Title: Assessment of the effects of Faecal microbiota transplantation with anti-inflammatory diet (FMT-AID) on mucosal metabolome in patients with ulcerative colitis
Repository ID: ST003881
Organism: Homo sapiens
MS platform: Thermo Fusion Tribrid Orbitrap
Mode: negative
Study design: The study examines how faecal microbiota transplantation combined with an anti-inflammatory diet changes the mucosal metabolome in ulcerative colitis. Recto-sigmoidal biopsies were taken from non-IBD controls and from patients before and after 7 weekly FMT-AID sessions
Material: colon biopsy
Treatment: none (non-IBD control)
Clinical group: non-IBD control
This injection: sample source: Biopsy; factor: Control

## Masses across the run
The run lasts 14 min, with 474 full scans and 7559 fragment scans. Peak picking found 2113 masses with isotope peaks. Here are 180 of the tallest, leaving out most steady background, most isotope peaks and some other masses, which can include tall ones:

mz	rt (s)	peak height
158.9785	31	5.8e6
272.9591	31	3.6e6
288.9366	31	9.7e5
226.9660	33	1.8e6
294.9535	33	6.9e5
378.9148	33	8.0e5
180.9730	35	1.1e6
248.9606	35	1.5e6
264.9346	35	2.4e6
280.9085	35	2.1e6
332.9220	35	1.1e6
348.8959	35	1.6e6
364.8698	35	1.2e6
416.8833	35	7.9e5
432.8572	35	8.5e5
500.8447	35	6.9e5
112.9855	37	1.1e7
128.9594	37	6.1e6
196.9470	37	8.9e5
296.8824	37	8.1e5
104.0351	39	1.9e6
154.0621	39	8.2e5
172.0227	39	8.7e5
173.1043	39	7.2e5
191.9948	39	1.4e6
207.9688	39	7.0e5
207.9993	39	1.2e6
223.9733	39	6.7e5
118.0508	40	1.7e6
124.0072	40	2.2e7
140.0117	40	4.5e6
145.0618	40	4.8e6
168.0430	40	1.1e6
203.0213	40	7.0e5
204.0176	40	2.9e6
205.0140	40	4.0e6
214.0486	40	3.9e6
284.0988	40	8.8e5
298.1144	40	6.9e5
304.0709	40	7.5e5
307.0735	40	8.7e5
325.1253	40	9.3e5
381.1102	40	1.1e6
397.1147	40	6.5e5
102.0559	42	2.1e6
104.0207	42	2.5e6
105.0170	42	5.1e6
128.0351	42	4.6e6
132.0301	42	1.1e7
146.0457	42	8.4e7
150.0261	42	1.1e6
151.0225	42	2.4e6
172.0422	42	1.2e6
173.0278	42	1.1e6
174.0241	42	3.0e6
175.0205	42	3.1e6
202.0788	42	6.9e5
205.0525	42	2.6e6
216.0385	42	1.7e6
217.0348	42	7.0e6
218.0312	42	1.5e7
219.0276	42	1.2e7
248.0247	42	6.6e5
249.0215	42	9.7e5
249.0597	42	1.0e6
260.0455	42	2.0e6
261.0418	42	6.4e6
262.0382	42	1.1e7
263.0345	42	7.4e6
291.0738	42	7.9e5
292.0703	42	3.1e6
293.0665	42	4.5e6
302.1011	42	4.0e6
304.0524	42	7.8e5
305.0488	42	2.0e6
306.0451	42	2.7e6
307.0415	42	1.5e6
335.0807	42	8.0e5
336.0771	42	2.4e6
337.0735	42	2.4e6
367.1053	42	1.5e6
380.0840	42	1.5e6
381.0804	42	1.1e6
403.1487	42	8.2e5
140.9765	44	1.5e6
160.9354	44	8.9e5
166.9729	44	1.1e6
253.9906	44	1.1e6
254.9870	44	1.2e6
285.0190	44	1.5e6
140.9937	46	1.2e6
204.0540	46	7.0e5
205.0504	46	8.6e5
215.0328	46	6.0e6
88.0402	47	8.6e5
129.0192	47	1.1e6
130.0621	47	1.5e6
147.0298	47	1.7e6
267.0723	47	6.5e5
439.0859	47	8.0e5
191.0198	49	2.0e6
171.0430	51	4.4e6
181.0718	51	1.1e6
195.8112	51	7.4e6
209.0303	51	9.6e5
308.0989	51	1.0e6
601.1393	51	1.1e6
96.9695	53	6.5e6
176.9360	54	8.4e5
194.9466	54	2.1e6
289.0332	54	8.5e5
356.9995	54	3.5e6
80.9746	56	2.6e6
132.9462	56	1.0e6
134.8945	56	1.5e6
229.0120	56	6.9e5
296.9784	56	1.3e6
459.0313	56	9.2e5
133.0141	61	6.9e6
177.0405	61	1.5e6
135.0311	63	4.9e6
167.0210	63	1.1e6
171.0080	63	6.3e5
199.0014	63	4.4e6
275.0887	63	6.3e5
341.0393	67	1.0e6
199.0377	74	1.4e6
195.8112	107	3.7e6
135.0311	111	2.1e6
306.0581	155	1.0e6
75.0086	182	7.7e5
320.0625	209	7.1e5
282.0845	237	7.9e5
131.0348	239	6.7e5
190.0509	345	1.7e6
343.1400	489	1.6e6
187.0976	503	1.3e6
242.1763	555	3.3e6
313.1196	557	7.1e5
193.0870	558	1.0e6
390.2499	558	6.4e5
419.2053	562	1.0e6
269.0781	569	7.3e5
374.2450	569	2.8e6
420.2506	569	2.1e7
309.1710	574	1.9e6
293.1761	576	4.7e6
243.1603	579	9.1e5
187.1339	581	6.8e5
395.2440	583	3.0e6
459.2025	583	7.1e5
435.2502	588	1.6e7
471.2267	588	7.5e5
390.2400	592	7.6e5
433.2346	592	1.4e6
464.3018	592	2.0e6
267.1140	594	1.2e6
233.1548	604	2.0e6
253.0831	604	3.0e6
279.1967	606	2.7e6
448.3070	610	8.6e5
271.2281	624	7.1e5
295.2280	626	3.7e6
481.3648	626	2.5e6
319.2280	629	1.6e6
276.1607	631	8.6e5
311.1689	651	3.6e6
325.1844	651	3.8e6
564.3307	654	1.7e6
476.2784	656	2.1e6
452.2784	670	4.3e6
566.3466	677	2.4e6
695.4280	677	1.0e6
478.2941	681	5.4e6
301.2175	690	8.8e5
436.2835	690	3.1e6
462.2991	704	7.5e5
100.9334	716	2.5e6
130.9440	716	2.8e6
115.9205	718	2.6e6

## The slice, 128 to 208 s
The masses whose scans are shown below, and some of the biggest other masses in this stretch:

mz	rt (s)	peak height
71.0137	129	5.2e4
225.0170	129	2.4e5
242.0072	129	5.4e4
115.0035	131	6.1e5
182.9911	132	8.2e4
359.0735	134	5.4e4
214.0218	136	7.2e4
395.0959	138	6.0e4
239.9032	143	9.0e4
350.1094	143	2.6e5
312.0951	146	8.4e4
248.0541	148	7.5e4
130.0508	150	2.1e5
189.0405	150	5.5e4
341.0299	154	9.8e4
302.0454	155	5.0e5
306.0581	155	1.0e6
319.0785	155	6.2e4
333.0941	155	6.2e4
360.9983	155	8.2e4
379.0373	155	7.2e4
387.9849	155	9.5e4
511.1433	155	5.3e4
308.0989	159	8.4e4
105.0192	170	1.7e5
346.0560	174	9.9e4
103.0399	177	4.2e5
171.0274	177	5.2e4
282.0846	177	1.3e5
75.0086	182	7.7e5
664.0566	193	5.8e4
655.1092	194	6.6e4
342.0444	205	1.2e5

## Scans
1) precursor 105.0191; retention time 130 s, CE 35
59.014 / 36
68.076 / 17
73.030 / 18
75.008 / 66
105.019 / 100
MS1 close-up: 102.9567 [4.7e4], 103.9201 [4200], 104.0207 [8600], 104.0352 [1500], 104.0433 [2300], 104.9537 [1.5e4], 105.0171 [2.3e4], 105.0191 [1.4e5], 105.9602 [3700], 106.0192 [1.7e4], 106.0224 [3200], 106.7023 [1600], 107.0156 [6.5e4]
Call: Ion formula probably C3H5O4-.
Assigned peaks:
105.019 = C3H5O4- precursor
75.008 = C2H3O3-
59.014 = C2H3O2-

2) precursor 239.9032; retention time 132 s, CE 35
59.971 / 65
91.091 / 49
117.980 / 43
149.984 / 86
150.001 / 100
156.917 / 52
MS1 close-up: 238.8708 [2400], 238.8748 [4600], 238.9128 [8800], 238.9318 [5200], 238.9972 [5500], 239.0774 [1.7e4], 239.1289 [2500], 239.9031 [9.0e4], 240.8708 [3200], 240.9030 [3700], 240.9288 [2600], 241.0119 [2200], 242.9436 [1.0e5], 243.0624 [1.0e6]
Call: Likely inorganic or metal-containing ion. This scan alone may not settle the call.

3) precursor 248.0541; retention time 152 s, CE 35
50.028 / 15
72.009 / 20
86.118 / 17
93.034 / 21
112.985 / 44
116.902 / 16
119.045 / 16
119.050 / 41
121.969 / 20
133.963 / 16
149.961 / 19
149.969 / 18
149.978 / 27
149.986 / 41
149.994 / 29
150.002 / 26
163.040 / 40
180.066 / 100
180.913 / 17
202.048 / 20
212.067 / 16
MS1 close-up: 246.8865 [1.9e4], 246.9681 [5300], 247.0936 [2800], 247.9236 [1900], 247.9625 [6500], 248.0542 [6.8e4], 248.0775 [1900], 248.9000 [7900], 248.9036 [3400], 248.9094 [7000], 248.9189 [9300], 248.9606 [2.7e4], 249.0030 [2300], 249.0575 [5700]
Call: Ion formula probably C10H11NNaO5-. Another ion of the same compound would help confirm this.
Assigned peaks:
202.048 = C9H9NNaO3-
180.066 = C9H10NO3-
163.040 = C9H7O3-
149.994 = C5H3NaO4-•
119.050 = C8H7O-
112.985 = C2H2NaO4-
93.034 = C6H5O-
72.009 = C2H2NO2-

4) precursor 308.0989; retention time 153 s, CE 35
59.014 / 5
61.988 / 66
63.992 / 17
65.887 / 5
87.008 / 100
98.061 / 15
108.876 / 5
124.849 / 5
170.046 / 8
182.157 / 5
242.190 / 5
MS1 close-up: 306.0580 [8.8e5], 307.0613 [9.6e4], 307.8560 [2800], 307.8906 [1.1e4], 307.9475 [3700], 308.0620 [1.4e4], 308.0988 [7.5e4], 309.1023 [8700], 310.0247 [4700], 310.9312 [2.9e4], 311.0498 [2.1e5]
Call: Ion formula C11H18NO9-; adduct and structure open.
Assigned peaks:
170.046 = C7H8NO4-
98.061 = C5H8NO-
87.008 = C3H3O3-
59.014 = C2H3O2-

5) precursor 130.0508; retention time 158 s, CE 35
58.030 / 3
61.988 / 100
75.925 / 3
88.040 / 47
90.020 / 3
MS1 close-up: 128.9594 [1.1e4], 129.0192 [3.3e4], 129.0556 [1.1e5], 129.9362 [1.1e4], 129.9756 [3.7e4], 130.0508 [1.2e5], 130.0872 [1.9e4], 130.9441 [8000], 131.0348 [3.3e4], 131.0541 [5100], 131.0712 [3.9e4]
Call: Ion formula C5H8NO3-; adduct and structure open.
Assigned peaks:
88.040 = C3H6NO2-

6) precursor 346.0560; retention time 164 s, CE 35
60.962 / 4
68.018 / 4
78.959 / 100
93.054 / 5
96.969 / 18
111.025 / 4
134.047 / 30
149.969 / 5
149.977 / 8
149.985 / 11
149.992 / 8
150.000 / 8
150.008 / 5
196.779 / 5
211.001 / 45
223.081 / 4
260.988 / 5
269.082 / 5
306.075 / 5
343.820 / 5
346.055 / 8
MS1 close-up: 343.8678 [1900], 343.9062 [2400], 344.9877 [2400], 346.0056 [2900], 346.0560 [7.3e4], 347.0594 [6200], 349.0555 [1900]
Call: Ion formula C10H13N5O7P-; adduct and structure open.
Assigned peaks:
346.055 = C10H13N5O7P- precursor
211.001 = C5H8O7P-
134.047 = C5H4N5-
96.969 = H2O4P-
78.959 = O3P-

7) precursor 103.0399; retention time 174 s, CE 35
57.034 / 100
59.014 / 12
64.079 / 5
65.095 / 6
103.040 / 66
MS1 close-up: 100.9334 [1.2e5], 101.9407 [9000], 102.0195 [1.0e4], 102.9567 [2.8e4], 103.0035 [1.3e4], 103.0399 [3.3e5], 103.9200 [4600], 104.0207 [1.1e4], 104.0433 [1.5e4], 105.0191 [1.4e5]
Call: Ion formula C4H7O3-; adduct and structure open.
Assigned peaks:
103.040 = C4H7O3- precursor
59.014 = C2H3O2-
57.034 = C3H5O-

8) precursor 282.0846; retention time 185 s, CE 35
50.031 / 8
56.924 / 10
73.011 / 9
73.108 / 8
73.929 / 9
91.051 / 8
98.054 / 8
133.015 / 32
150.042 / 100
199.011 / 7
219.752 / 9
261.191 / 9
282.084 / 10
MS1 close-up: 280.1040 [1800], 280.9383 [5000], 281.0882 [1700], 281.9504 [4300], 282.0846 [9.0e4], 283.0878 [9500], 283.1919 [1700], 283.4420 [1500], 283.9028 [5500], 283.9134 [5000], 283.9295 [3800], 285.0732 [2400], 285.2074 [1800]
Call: C10H12N5O5-; most likely C10H13N5O5 as [M-H]-. No structure assigned.
Assigned peaks:
282.084 = C10H12N5O5- precursor
199.011 = C5H3N4O5-
150.042 = C5H4N5O-
91.051 = C2H7N2O2-
Structure candidates for C10H13N5O5 [M-H]-, most likely first:
Guanosine, Nc1nc2c(ncn2C2OC(CO)C(O)C2O)c(=O)[nH]1 (26%)
Crotonoside, Nc1nc(O)nc2c1ncn2C1OC(CO)C(O)C1O (13%)
9-pentofuranosyl-9H-purin-6-amine 1-oxide, N=c1c2ncn(C3OC(CO)C(O)C3O)c2ncn1O (5%)
not listed (56%)

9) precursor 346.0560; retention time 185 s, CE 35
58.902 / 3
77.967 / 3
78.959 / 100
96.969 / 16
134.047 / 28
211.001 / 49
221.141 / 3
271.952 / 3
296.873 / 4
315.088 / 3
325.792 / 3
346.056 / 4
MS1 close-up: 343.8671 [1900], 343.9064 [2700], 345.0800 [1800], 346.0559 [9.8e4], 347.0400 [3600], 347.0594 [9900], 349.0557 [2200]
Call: Ion formula C10H13N5O7P-; adduct and structure open.
Assigned peaks:
346.056 = C10H13N5O7P- precursor
211.001 = C5H8O7P-
134.047 = C5H4N5-
96.969 = H2O4P-
78.959 = O3P-

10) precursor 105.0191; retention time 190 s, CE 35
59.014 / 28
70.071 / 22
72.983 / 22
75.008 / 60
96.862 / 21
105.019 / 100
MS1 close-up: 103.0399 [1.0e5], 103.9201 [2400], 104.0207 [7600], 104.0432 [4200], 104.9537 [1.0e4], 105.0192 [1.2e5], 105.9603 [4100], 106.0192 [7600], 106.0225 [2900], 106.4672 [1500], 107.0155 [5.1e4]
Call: Ion formula C3H5O4-; adduct and structure open.
Assigned peaks:
105.019 = C3H5O4- precursor
75.008 = C2H3O3-
59.014 = C2H3O2-

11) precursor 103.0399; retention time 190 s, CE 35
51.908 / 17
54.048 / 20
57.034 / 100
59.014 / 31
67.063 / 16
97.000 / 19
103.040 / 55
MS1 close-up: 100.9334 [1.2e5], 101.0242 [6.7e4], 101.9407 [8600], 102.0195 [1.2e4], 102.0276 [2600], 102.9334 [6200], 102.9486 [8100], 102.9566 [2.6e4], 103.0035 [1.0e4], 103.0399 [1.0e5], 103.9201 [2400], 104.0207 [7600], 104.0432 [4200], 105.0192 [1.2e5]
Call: Ion formula C4H7O3-; adduct and structure open.
Assigned peaks:
103.040 = C4H7O3- precursor
59.014 = C2H3O2-
57.034 = C3H5O-

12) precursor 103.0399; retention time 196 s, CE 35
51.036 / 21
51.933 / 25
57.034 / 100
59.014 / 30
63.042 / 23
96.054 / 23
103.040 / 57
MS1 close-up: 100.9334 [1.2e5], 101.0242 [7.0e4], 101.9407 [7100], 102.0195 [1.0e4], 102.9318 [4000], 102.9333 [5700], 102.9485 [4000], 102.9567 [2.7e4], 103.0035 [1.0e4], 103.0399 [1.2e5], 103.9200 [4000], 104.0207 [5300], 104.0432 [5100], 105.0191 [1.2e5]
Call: Ion formula C4H7O3-; adduct and structure open.
Assigned peaks:
103.040 = C4H7O3- precursor
59.014 = C2H3O2-
57.034 = C3H5O-

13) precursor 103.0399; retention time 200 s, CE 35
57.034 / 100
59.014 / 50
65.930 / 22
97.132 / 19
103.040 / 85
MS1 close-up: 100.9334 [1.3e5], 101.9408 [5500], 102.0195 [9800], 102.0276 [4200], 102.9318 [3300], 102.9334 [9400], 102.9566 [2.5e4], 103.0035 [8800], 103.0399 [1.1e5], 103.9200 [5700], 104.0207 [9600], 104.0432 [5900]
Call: Ion formula C4H7O3-; adduct and structure open.
Assigned peaks:
103.040 = C4H7O3- precursor
59.014 = C2H3O2-
57.034 = C3H5O-

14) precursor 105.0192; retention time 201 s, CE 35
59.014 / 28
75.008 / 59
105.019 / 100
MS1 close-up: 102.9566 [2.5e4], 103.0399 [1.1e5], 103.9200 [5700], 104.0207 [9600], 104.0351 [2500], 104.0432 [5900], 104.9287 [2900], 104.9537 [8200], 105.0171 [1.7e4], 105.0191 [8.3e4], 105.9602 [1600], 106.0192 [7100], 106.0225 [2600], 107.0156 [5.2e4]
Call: Ion formula C3H5O4-; adduct and structure open.
Assigned peaks:
105.019 = C3H5O4- precursor
75.008 = C2H3O3-
59.014 = C2H3O2-

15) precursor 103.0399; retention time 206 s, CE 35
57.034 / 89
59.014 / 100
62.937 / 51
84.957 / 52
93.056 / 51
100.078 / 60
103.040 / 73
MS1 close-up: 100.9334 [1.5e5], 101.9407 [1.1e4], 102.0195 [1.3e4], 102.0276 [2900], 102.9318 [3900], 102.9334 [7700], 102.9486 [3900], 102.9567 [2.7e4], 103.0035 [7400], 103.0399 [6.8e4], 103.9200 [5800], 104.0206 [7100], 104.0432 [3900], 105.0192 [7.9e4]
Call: Ion formula probably C4H7O3-.

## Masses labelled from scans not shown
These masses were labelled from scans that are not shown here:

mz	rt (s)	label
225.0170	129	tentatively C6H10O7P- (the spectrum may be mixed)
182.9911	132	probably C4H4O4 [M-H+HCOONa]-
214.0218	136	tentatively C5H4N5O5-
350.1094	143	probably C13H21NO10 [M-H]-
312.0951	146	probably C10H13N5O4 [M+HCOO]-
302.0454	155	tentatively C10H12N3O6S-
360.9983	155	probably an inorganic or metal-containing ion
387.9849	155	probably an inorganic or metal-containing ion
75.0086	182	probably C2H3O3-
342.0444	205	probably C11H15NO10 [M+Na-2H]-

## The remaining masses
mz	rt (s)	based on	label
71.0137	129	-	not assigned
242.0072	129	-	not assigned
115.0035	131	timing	probably [M-H]- of the molecule that gives 182.9911 (C4H4O4)
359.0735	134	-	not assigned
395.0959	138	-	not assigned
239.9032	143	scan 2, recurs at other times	probably an inorganic or metal-containing ion (perhaps background, or a peak's tail)
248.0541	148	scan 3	tentatively C10H11NNaO5-
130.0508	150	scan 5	C5H8NO3-
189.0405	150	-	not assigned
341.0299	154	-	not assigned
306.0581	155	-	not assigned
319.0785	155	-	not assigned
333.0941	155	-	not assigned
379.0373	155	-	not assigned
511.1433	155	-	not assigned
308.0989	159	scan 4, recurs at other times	C11H18NO9- (perhaps background, or a peak's tail)
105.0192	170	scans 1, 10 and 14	tentatively C3H5O4-
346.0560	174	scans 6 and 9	C10H13N5O7P-
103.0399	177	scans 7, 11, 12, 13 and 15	C4H7O3-
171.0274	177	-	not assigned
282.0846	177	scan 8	probably C10H13N5O5 [M-H]-
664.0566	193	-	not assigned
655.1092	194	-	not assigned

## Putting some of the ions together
- At 132 s, 2 masses probably come from one molecule, C4H4O4: 182.9911 [M-H+HCOONa]- and 115.0035 [M-H]-.